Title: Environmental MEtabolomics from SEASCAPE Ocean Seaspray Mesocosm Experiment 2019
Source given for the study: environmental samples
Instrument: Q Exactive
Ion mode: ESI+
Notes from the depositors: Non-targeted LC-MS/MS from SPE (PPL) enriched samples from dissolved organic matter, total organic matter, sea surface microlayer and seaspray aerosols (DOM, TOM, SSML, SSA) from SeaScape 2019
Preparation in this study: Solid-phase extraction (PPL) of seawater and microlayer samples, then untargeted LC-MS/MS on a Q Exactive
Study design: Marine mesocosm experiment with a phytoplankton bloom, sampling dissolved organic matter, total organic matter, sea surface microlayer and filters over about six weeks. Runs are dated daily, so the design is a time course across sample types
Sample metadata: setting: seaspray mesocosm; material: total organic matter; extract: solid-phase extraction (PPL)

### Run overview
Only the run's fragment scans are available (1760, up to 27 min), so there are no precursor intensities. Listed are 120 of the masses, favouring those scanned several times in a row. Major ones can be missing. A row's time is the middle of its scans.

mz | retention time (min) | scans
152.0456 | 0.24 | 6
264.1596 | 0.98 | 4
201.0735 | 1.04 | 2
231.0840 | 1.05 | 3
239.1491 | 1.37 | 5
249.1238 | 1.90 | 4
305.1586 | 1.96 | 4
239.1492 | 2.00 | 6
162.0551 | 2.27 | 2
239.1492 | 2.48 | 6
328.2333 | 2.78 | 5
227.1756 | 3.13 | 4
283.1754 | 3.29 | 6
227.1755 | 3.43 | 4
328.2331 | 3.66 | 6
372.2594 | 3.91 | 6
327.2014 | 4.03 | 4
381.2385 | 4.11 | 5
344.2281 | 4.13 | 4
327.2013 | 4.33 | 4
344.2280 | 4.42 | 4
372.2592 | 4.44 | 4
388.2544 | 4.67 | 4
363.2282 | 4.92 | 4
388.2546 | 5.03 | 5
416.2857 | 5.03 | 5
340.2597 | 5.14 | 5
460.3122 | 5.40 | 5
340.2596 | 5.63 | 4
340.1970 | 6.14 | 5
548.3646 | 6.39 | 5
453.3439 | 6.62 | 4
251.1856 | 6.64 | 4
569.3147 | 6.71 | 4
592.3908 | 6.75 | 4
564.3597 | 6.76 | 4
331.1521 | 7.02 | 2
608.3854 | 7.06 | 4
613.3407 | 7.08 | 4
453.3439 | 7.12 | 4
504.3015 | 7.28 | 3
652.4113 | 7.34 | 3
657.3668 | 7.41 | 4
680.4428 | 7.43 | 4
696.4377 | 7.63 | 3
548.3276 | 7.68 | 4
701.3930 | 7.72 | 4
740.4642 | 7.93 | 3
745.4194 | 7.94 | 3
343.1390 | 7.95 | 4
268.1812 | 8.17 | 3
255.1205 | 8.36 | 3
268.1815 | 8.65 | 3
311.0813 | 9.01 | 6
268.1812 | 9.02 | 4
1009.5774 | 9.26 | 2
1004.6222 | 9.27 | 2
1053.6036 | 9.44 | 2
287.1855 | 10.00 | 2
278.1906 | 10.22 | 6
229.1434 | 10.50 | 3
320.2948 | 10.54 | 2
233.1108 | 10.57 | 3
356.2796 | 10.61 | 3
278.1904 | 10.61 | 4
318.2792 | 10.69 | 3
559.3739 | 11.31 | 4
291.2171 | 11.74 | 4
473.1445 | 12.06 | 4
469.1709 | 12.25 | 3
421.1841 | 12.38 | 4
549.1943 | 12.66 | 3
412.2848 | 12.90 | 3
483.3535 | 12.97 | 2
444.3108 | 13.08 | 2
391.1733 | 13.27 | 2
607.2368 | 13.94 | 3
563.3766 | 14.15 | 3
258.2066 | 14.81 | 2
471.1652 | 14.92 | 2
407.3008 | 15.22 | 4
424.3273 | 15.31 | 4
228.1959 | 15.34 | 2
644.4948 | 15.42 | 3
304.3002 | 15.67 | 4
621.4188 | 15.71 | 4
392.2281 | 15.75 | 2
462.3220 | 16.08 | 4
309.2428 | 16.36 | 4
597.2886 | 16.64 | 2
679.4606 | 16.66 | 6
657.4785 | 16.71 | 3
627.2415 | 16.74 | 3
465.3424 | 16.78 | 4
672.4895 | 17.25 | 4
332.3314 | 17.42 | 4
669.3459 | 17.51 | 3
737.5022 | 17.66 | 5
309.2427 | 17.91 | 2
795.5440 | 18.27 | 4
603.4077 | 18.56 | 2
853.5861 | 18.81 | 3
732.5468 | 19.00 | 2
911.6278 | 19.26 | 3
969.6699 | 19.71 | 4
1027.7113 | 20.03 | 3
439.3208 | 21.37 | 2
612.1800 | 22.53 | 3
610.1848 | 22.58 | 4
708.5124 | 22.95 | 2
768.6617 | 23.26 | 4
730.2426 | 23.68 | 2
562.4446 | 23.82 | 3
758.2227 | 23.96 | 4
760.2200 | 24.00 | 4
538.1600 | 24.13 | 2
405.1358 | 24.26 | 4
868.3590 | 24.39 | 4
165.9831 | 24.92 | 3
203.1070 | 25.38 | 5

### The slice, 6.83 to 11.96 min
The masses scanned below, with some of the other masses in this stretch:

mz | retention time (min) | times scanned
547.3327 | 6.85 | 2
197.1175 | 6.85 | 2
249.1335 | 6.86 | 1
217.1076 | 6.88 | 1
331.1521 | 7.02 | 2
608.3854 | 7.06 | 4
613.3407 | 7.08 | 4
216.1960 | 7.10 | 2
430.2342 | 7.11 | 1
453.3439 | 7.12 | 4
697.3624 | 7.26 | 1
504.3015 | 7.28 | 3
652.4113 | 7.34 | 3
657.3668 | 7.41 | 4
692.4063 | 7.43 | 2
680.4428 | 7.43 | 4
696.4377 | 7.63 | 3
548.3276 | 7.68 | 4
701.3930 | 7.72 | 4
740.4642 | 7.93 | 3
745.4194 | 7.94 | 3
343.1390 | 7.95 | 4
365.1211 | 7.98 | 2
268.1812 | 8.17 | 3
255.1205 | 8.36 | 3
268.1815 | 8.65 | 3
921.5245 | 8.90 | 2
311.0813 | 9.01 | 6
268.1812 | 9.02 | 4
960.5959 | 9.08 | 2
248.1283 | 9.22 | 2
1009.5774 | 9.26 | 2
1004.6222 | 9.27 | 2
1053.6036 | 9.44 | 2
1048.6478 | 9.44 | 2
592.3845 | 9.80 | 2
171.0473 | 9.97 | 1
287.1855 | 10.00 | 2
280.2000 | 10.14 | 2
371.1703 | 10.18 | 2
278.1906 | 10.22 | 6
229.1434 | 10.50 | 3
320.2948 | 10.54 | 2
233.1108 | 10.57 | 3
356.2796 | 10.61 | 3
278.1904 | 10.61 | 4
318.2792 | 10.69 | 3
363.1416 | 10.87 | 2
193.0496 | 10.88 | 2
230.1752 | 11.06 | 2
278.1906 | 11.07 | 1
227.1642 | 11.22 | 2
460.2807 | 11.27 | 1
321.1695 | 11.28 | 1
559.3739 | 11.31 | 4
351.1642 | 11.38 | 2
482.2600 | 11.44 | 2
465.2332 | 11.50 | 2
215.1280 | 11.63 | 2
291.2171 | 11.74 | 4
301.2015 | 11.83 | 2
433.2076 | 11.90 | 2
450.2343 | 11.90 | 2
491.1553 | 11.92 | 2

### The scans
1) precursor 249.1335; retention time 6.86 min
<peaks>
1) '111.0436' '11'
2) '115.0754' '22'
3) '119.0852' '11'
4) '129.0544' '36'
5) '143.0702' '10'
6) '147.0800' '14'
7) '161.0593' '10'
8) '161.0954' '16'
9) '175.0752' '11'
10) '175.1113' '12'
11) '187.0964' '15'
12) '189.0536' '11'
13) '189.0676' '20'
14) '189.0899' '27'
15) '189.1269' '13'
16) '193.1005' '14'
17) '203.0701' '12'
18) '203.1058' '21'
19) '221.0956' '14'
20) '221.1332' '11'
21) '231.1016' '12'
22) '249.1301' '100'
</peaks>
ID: Low-mass fragments fit 143.0702 C7H11O3+, 129.0544 C6H9O3+, 115.0754 C6H11O2+. No formula scored well. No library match.

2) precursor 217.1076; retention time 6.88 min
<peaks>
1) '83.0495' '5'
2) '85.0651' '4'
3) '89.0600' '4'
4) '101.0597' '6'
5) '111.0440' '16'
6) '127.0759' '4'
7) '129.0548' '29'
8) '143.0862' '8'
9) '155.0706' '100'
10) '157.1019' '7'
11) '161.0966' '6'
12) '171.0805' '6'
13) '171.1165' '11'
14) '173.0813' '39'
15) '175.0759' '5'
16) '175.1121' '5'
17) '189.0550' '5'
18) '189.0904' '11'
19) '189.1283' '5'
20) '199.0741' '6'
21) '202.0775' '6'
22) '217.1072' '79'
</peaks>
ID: Tentatively Lactone G (AA-DEG), O=C1CCCCC(=O)OCCOCCO1 or a related isomer (C10H16O5, [M+H]+).
Possible structures for C10H16O5 [M+H]+ (probability): Lactone G (AA-DEG), O=C1CCCCC(=O)OCCOCCO1 (0.29) | none of these (0.71)
Peaks: 217.1072 = precursor | 173.0813 = C8H13O4+ (loss of C2H4O) | 155.0706 = C8H11O3+ (loss of C2H6O2) | 129.0548 = C6H9O3+ (loss of C4H8O2) | 127.0759 = C7H11O2+ (loss of C3H6O3) | 111.0440 = C6H7O2+ | 101.0597 = C5H9O2+ | 89.0600 = C4H9O2+ | 85.0651 = C5H9O+ | 83.0495 = C5H7O+

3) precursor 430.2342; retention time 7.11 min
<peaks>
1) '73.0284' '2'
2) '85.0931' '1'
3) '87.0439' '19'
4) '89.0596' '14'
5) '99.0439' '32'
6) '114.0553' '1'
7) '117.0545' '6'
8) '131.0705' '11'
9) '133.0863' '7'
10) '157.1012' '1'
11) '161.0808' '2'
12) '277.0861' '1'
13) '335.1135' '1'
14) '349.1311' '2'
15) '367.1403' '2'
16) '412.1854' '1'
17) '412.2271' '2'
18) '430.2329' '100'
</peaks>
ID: Best ion formula, uncertain: C23H32N3O5+.
Peaks: 430.2329 = precursor | 161.0808 = C7H13O4+ | 131.0705 = C6H11O3+ | 117.0545 = C5H9O3+ | 99.0439 = C5H7O2+ | 87.0439 = C4H7O2+ | 73.0284 = C3H5O2+

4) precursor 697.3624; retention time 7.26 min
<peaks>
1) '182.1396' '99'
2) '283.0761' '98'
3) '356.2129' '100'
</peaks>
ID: C30H58NaO16+; most likely C30H58O16 as [M+Na]+. No structure assigned. This ion alone may not settle the call.
Peaks: 356.2129 = C26H28O+• | 283.0761 = C20H11O2+

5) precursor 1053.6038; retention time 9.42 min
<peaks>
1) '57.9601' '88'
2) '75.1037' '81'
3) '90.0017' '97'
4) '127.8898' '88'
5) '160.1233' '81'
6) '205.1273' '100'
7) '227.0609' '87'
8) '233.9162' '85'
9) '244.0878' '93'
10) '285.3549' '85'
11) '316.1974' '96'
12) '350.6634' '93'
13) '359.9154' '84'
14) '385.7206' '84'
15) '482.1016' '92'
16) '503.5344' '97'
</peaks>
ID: Best ion formula, uncertain: C46H94NaO24+. This ion alone may not settle the call.

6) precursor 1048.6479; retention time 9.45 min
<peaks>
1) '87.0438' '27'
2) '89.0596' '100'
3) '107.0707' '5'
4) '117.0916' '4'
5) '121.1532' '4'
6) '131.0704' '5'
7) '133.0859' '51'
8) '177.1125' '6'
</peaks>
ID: Tentatively OCCOCCOCCOCCOCCOCCOCCOCCOCCOCCOCCOCCOCCOCCOCCOCCOCCOCCOCCOCCOCCOCCOCCO (C46H94O24, [M+NH4]+).
Possible structures for C46H94O24 [M+NH4]+ (probability): OCCOCCOCCOCCOCCOCCOCCOCCOCCOCCOCCOCCOCCOCCOCCOCCOCCOCCOCCOCCOCCOCCOCCO (0.67) | none of these (0.33)
Peaks: 177.1125 = C8H17O4+ | 133.0859 = C6H13O3+ | 131.0704 = C6H11O3+ | 117.0916 = C6H13O2+ | 107.0707 = C4H11O3+ | 89.0596 = C4H9O2+ | 87.0438 = C4H7O2+

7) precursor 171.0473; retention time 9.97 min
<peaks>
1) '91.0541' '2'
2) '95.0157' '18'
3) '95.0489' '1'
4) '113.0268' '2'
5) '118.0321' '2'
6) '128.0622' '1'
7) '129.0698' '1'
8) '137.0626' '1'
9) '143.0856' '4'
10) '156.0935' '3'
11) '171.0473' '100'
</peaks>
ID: Best ion formula, uncertain: C8H11O2S+.
Peaks: 171.0473 = precursor | 95.0489 = C6H7O+ (loss of C2H4OS) | 95.0157 = C2H7O2S+ (loss of C6H4) | 91.0541 = C7H7+ (loss of CH4O2S)

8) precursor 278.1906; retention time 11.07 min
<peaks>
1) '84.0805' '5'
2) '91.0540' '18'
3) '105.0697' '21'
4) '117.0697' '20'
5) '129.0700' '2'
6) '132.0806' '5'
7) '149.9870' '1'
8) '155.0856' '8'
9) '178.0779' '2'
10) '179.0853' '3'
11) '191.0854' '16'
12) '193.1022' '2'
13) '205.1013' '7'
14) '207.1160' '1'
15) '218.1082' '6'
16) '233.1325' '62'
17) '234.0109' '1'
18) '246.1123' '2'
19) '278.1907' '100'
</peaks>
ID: Neutral formula C20H23N ([M+H]+); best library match Amitriptyline, SMILES CN(C)CCC=C1c2ccccc2CCc2ccccc21. A positional isomer or stereoisomer could give the same spectrum.
Peaks: 278.1907 = precursor | 233.1325 = C18H17+ (loss of C2H7N) | 207.1160 = C16H15+ (*C=C1c2ccccc2CCc2ccccc21) | 205.1013 = C16H13+ (*C=C1c2ccccc2CCc2ccccc21) | 193.1022 = C15H13+ (loss of C5H11N) | 191.0854 = C15H11+ (loss of C5H13N) | 179.0853 = C14H11+ (loss of C6H13N) | 155.0856 = C12H11+ | 129.0700 = C10H9+ | 117.0697 = C9H9+ | 105.0697 = C8H9+ | 91.0540 = C7H7+ benzyl/tropylium | 84.0805 = C5H10N+

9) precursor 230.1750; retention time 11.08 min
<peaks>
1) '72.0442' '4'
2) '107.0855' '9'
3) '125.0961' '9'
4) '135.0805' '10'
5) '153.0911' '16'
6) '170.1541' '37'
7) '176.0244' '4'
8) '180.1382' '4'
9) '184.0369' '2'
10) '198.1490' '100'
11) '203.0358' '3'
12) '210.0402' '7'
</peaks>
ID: C12H24NO3+; most likely C12H23NO3 as [M+H]+. No structure assigned.
Peaks: 198.1490 = C11H20NO2+ (loss of CH4O) | 170.1541 = C10H20NO+ (loss of C2H4O2) | 153.0911 = C9H13O2+ | 135.0805 = C9H11O+ | 125.0961 = C8H13O+ | 107.0855 = C8H11+ | 72.0442 = C3H6NO+

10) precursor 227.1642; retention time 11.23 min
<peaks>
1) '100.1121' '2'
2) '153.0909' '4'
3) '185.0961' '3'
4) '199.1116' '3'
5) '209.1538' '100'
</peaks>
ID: C13H23O3+; most likely C13H22O3 as [M+H]+. No structure assigned.
Possible structures for C13H22O3 [M+H]+ (probability): 5-heptyl-5-hydroxy-3,4-dimethylfuran-2-one, CCCCCCCC1(O)OC(=O)C(C)=C1C (0.19) | 3-(1-Hydroxyoctyl)-5-methyl-2(5H)-furanone, CCCCCCCC(O)C1=CC(C)OC1=O (0.08) | 2-hydroxy-3-nonyl-2H-furan-5-one, CCCCCCCCCC1=CC(=O)OC1O (0.05) | none of these (0.68)
Peaks: 209.1538 = C13H21O2+ (loss of H2O)

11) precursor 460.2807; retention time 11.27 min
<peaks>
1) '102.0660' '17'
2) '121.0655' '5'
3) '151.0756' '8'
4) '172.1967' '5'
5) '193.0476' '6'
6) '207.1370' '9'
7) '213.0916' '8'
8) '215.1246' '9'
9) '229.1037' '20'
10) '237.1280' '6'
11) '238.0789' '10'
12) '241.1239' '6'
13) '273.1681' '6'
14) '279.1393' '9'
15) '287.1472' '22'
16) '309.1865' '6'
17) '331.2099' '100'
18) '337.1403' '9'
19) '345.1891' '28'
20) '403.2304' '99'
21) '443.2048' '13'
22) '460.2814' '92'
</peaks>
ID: Low-mass fragments fit 151.0756 C9H11O2+, 102.0660 C3H8N3O+. No formula scored well. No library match.

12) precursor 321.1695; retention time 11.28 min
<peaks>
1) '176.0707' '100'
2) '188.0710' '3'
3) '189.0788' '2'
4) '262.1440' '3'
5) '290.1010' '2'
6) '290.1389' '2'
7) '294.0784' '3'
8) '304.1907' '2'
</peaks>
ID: Ion formula C18H25O5+; adduct and structure open. This scan alone may not settle the call. Some main peaks are unassigned, so the spectrum may be mixed.

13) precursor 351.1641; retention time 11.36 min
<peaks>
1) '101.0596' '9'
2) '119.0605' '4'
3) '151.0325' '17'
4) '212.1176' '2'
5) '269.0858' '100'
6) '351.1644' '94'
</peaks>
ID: Best ion formula, uncertain: C20H23N4S+.
Peaks: 351.1644 = precursor | 269.0858 = C14H13N4S+ (loss of C6H10) | 151.0325 = C7H7N2S+

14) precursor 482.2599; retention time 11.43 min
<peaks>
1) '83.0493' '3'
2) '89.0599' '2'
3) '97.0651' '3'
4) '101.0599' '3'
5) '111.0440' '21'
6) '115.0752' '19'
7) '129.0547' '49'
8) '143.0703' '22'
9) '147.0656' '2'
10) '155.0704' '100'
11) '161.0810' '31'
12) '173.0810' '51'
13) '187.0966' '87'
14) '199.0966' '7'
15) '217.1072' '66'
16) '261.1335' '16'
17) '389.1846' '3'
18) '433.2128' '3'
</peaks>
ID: C21H40NO11+; most likely C21H36O11 as [M+NH4]+. No structure assigned.
Peaks: 261.1335 = C12H21O6+ | 217.1072 = C10H17O5+ | 199.0966 = C10H15O4+ | 187.0966 = C9H15O4+ | 173.0810 = C8H13O4+ | 161.0810 = C7H13O4+ | 155.0704 = C8H11O3+ | 143.0703 = C7H11O3+ | 129.0547 = C6H9O3+ | 115.0752 = C6H11O2+ | 111.0440 = C6H7O2+

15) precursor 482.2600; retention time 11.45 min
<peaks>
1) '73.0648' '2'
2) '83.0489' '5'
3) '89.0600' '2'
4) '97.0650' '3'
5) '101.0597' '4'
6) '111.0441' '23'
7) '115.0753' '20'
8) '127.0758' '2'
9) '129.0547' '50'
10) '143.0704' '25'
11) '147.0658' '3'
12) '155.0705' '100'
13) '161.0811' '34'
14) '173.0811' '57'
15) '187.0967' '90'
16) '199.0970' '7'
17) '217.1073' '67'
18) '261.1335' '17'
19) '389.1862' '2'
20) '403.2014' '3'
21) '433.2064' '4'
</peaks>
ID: C21H40NO11+; most likely C21H36O11 as [M+NH4]+. No structure assigned.
Peaks: 261.1335 = C12H21O6+ | 217.1073 = C10H17O5+ | 199.0970 = C10H15O4+ | 187.0967 = C9H15O4+ | 173.0811 = C8H13O4+ | 161.0811 = C7H13O4+ | 155.0705 = C8H11O3+ | 143.0704 = C7H11O3+ | 129.0547 = C6H9O3+ | 115.0753 = C6H11O2+ | 111.0441 = C6H7O2+ | 83.0489 = C5H7O+

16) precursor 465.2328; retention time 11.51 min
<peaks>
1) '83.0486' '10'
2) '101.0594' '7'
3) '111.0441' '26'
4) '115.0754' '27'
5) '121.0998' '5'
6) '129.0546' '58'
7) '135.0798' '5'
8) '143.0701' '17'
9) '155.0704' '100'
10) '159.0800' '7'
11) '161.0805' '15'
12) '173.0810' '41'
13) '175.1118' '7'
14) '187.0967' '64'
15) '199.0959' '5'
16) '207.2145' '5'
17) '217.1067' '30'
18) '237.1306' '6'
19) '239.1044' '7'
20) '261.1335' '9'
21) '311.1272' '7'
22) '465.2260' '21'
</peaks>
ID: Comes out with scan 14, and the two masses fit one molecule, C21H36O11, as [M+NH4]+ there and [M+H]+ here. That would make the ion C21H37O11+.
Peaks: 261.1335 = C12H21O6+ | 217.1067 = C10H17O5+ | 199.0959 = C10H15O4+ | 187.0967 = C9H15O4+ | 175.1118 = C12H15O+ | 173.0810 = C8H13O4+ | 161.0805 = C7H13O4+ | 159.0800 = C11H11O+ | 155.0704 = C8H11O3+ | 143.0701 = C7H11O3+ | 135.0798 = C9H11O+ | 129.0546 = C6H9O3+ | 115.0754 = C6H11O2+ | 111.0441 = C6H7O2+ | 101.0594 = C5H9O2+ | 83.0486 = C5H7O+

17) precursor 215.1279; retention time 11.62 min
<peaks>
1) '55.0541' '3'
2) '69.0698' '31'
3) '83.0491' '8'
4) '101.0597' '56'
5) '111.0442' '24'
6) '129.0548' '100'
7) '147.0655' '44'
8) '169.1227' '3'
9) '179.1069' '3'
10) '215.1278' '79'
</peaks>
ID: C11H19O4+; most likely C11H18O4 as [M+H]+. No structure assigned.
Possible structures for C11H18O4 [M+H]+ (probability): 3,3-dimethyl-1,5-dioxacycloundecane-6,11-dione, CC1(C)COC(=O)CCCCC(=O)OC1 (0.09) | 1,7-dioxacyclotridecane-8,13-dione, O=C1CCCCC(=O)OCCCCCO1 (0.09) | none of these (0.82)
Peaks: 215.1278 = precursor | 147.0655 = C6H11O4+ (loss of C5H8) | 129.0548 = C6H9O3+ (loss of C5H10O) | 111.0442 = C6H7O2+ | 101.0597 = C5H9O2+ | 83.0491 = C5H7O+ | 69.0698 = C5H9+

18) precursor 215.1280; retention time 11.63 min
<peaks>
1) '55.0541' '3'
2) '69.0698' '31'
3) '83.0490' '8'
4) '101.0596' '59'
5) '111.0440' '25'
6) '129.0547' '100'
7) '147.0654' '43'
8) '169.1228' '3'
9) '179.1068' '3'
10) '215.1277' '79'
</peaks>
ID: C11H19O4+; most likely C11H18O4 as [M+H]+. No structure assigned.
Possible structures for C11H18O4 [M+H]+ (probability): 3,3-dimethyl-1,5-dioxacycloundecane-6,11-dione, CC1(C)COC(=O)CCCCC(=O)OC1 (0.09) | 1,7-dioxacyclotridecane-8,13-dione, O=C1CCCCC(=O)OCCCCCO1 (0.09) | none of these (0.82)
Peaks: 215.1277 = precursor | 147.0654 = C6H11O4+ (loss of C5H8) | 129.0547 = C6H9O3+ (loss of C5H10O) | 111.0440 = C6H7O2+ | 101.0596 = C5H9O2+ | 83.0490 = C5H7O+ | 69.0698 = C5H9+

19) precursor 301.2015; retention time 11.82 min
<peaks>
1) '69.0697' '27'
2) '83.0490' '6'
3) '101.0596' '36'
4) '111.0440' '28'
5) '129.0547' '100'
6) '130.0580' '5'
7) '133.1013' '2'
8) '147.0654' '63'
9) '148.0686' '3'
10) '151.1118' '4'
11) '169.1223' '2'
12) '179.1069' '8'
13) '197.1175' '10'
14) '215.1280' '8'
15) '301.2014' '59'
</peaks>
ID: Ion formula C16H29O5+; adduct and structure open.
Peaks: 301.2014 = precursor | 215.1280 = C11H19O4+ (loss of C5H10O) | 197.1175 = C11H17O3+ | 147.0654 = C6H11O4+ | 129.0547 = C6H9O3+ | 111.0440 = C6H7O2+ | 101.0596 = C5H9O2+ | 83.0490 = C5H7O+ | 69.0697 = C5H9+

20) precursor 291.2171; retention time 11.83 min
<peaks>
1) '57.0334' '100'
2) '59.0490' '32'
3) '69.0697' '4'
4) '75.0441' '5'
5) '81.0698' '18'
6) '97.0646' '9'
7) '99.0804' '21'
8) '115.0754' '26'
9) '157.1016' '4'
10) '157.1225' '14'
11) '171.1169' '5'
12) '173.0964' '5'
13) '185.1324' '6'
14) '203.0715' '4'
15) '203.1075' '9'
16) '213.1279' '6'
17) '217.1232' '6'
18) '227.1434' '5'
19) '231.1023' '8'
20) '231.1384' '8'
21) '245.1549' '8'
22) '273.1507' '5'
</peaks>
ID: C15H31O5+; most likely C15H30O5 as [M+H]+. No structure assigned.
Possible structures (probability): C=CCOCC(C)OCC(C)OCC(C)OCC(C)O as [M+H]+ (0.24) | 2-[2-[2-(2-prop-2-enoxypropoxy)propoxy]propoxy]propan-1-ol, C=CCOC(C)COC(C)COC(C)COC(C)CO as [M+H]+ (0.08) | PPG (5), CC(O)COC(C)COC(C)COC(C)COC(C)CO as [M+H-H2O]+ (0.04) | none of these (0.64)
Peaks: 157.1225 = C9H17O2+ | 157.1016 = C12H13+ | 115.0754 = C6H11O2+ | 99.0804 = C6H11O+ | 97.0646 = C6H9O+ | 81.0698 = C6H9+ | 75.0441 = C3H7O2+ | 69.0697 = C5H9+ | 59.0490 = C3H7O+ | 57.0334 = C3H5O+

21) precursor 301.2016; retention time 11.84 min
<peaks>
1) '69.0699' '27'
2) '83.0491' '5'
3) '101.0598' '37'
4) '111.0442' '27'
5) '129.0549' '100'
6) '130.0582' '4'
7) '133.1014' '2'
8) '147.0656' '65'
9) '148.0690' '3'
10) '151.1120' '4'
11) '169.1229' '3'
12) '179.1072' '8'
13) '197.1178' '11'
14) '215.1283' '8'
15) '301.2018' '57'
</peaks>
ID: Ion formula C16H29O5+; adduct and structure open.
Peaks: 301.2018 = precursor | 215.1283 = C11H19O4+ (loss of C5H10O) | 197.1178 = C11H17O3+ | 147.0656 = C6H11O4+ | 129.0549 = C6H9O3+ | 111.0442 = C6H7O2+ | 101.0598 = C5H9O2+ | 83.0491 = C5H7O+ | 69.0699 = C5H9+

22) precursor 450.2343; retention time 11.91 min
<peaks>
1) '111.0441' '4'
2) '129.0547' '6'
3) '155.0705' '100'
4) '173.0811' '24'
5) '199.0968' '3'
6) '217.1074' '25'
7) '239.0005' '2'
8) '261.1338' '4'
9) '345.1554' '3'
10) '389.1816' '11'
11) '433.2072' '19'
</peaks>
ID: Likely 1,4,7,14,17,20-hexaoxacyclohexacosane-8,13,21,26-tetrone, O=C1CCCCC(=O)OCCOCCOC(=O)CCCCC(=O)OCCOCCO1 (C20H32O10, [M+NH4]+).
Possible structures for C20H32O10 [M+NH4]+ (probability): 1,4,7,14,17,20-hexaoxacyclohexacosane-8,13,21,26-tetrone, O=C1CCCCC(=O)OCCOCCOC(=O)CCCCC(=O)OCCOCCO1 (0.72) | none of these (0.28)
Peaks: 433.2072 = C20H33O10+ (loss of NH3) | 389.1816 = C18H29O9+ (loss of C2H7NO) | 217.1074 = C10H17O5+ | 173.0811 = C8H13O4+ | 155.0705 = C8H11O3+ | 129.0547 = C6H9O3+ | 111.0441 = C6H7O2+

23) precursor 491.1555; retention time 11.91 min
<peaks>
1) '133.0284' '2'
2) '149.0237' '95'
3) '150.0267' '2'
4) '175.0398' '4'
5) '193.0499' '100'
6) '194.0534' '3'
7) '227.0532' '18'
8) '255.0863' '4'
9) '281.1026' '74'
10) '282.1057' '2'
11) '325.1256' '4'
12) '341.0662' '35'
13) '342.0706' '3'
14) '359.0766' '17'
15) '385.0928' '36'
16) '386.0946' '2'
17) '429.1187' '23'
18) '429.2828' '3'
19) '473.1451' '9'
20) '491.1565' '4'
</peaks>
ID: Tentatively O=C(OCCO)c1ccc(C(=O)OCCOC(=O)c2ccc(C(=O)OCCOCCO)cc2)cc1 or a related isomer (C24H26O11, [M+H]+).
Possible structures for C24H26O11 [M+H]+ (probability): O=C(OCCO)c1ccc(C(=O)OCCOC(=O)c2ccc(C(=O)OCCOCCO)cc2)cc1 (0.24) | none of these (0.76)
Peaks: 491.1565 = precursor | 473.1451 = C24H25O10+ (loss of H2O) | 429.1187 = C22H21O9+ (loss of C2H6O2) | 385.0928 = C20H17O8+ | 359.0766 = C18H15O8+ | 341.0662 = C18H13O7+ | 281.1026 = C14H17O6+ | 255.0863 = C12H15O6+ | 193.0499 = C10H9O4+ | 149.0237 = C8H5O3+

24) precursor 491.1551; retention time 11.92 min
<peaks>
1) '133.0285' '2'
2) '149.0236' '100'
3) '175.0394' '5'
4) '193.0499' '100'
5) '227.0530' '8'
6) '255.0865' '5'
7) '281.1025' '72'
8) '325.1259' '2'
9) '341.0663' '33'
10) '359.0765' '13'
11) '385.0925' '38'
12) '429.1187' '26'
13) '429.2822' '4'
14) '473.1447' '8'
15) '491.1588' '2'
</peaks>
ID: Ion formula C24H27O11+; adduct and structure open.
Peaks: 491.1588 = precursor | 473.1447 = C24H25O10+ (loss of H2O) | 429.1187 = C22H21O9+ (loss of C2H6O2) | 385.0925 = C20H17O8+ | 359.0765 = C18H15O8+ | 341.0663 = C18H13O7+ | 281.1025 = C14H17O6+ | 255.0865 = C12H15O6+ | 193.0499 = C10H9O4+ | 175.0394 = C10H7O3+ | 149.0236 = C8H5O3+

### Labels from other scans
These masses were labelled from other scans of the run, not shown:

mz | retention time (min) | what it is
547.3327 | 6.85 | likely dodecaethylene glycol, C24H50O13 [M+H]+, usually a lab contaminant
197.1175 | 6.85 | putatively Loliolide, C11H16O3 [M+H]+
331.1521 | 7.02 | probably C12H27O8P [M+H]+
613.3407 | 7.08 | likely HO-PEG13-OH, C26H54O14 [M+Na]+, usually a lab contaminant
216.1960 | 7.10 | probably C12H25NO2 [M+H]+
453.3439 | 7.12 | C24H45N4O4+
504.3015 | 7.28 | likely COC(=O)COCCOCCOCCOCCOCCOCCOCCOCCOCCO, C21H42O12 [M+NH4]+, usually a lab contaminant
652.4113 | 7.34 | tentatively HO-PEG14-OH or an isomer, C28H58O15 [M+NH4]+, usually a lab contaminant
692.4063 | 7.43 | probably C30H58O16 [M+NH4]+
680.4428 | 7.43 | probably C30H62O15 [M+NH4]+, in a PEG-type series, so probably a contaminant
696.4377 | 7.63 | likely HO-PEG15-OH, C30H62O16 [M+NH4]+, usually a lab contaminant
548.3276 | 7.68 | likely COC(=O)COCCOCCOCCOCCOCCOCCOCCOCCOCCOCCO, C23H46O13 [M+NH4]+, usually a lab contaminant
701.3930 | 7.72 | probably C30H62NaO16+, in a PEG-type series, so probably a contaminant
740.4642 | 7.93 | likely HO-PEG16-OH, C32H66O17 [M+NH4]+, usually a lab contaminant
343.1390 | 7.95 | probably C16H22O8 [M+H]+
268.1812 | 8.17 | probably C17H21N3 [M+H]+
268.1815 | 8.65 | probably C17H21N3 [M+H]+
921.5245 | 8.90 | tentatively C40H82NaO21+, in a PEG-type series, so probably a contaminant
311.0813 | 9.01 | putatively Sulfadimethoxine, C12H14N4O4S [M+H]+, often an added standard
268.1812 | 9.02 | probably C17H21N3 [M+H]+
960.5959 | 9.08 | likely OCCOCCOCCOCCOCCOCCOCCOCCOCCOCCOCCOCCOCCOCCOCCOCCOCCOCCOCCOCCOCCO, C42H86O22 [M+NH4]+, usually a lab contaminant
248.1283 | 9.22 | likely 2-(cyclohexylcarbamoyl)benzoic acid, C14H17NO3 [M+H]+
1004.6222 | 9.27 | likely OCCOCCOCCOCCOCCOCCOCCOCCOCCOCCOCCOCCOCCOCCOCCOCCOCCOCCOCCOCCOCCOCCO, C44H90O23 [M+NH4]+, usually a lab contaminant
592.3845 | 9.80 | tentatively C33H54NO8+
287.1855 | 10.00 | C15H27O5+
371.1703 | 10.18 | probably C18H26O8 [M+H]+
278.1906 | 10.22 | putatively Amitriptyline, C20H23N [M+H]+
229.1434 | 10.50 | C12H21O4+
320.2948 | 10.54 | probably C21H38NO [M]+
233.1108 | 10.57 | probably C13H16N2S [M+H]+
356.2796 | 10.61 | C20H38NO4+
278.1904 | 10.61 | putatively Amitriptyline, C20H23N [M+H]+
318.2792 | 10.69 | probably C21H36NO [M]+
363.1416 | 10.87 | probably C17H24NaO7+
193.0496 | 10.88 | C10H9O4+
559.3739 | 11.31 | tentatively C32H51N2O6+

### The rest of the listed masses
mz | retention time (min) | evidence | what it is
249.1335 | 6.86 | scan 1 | unknown
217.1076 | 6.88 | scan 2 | tentatively Lactone G (AA-DEG) or an isomer, C10H16O5 [M+H]+, usually a lab contaminant
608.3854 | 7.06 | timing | probably [M+NH4]+ of the molecule that gives 613.3407 (likely HO-PEG13-OH), usually a lab contaminant
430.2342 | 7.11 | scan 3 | tentatively C23H32N3O5+
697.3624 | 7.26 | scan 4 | probably C30H58O16 [M+Na]+
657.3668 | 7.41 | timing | probably [M+Na]+ of the molecule that gives 652.4113 (tentatively HO-PEG14-OH or an isomer), usually a lab contaminant
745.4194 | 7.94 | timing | probably [M+Na]+ of the molecule that gives 740.4642 (likely HO-PEG16-OH), usually a lab contaminant
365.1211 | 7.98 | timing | probably [M+Na]+ of the molecule that gives 343.1390 (C16H22O8)
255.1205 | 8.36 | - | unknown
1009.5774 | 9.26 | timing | probably [M+Na]+ of the molecule that gives 1004.6222 (C44H90O23), usually a lab contaminant
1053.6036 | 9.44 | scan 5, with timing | probably [M+Na]+ of the molecule that gives 1048.6478 (C46H94O24), usually a lab contaminant
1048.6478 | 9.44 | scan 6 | tentatively OCCOCCOCCOCCOCCOCCOCCOCCOCCOCCOCCOCCOCCOCCOCCOCCOCCOCCOCCOCCOCCOCCOCCO, C46H94O24 [M+NH4]+, usually a lab contaminant
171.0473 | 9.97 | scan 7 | tentatively C8H11O2S+
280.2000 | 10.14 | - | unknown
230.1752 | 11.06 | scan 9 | probably C12H23NO3 [M+H]+
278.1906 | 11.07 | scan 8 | putatively Amitriptyline, C20H23N [M+H]+
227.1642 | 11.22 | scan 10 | probably C13H22O3 [M+H]+
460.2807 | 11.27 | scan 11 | unknown
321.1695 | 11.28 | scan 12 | probably C18H25O5+ (the spectrum may be mixed)
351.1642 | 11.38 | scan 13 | tentatively C20H23N4S+
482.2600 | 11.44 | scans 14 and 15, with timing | probably [M+NH4]+ of the molecule that gives 465.2332 (C21H36O11)
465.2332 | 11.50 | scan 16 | probably C21H36O11 [M+H]+
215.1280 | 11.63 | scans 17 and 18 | probably C11H18O4 [M+H]+
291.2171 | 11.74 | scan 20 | probably C15H30O5 [M+H]+
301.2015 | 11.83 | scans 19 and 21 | C16H29O5+
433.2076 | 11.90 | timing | probably [M+H]+ of the molecule that gives 450.2343 (C20H32O10), usually a lab contaminant
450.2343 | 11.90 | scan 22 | likely 1,4,7,14,17,20-hexaoxacyclohexacosane-8,13,21,26-tetrone, C20H32O10 [M+NH4]+, usually a lab contaminant
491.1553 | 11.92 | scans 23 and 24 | tentatively O=C(OCCO)c1ccc(C(=O)OCCOC(=O)c2ccc(C(=O)OCCOCCO)cc2)cc1 or an isomer, C24H26O11 [M+H]+, usually a lab contaminant

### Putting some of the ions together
- At 7.08 min, 2 masses probably come from one molecule, likely HO-PEG13-OH (C26H54O14), usually a lab contaminant: 613.3407 [M+Na]+ and 608.3854 [M+NH4]+.
- At 7.34 min, 2 masses probably come from one molecule, tentatively HO-PEG14-OH or an isomer (C28H58O15), usually a lab contaminant: 652.4113 [M+NH4]+ and 657.3668 [M+Na]+.
- At 7.93 min, 2 masses probably come from one molecule, likely HO-PEG16-OH (C32H66O17), usually a lab contaminant: 740.4642 [M+NH4]+ and 745.4194 [M+Na]+.
- At 7.95 min, 2 masses probably come from one molecule, C16H22O8: 343.1390 [M+H]+ and 365.1211 [M+Na]+.
- At 9.27 min, 2 masses probably come from one molecule, likely OCCOCCOCCOCCOCCOCCOCCOCCOCCOCCOCCOCCOCCOCCOCCOCCOCCOCCOCCOCCOCCOCCO (C44H90O23), usually a lab contaminant: 1004.6222 [M+NH4]+ and 1009.5774 [M+Na]+.
- At 9.44 min, 2 masses probably come from one molecule, tentatively OCCOCCOCCOCCOCCOCCOCCOCCOCCOCCOCCOCCOCCOCCOCCOCCOCCOCCOCCOCCOCCOCCOCCO (C46H94O24), usually a lab contaminant: 1048.6478 [M+NH4]+ and 1053.6036 [M+Na]+.
- At 11.50 min, 2 masses probably come from one molecule, C21H36O11: 465.2332 [M+H]+ and 482.2600 [M+NH4]+.
- At 11.90 min, 2 masses probably come from one molecule, likely 1,4,7,14,17,20-hexaoxacyclohexacosane-8,13,21,26-tetrone (C20H32O10), usually a lab contaminant: 450.2343 [M+NH4]+ and 433.2076 [M+H]+.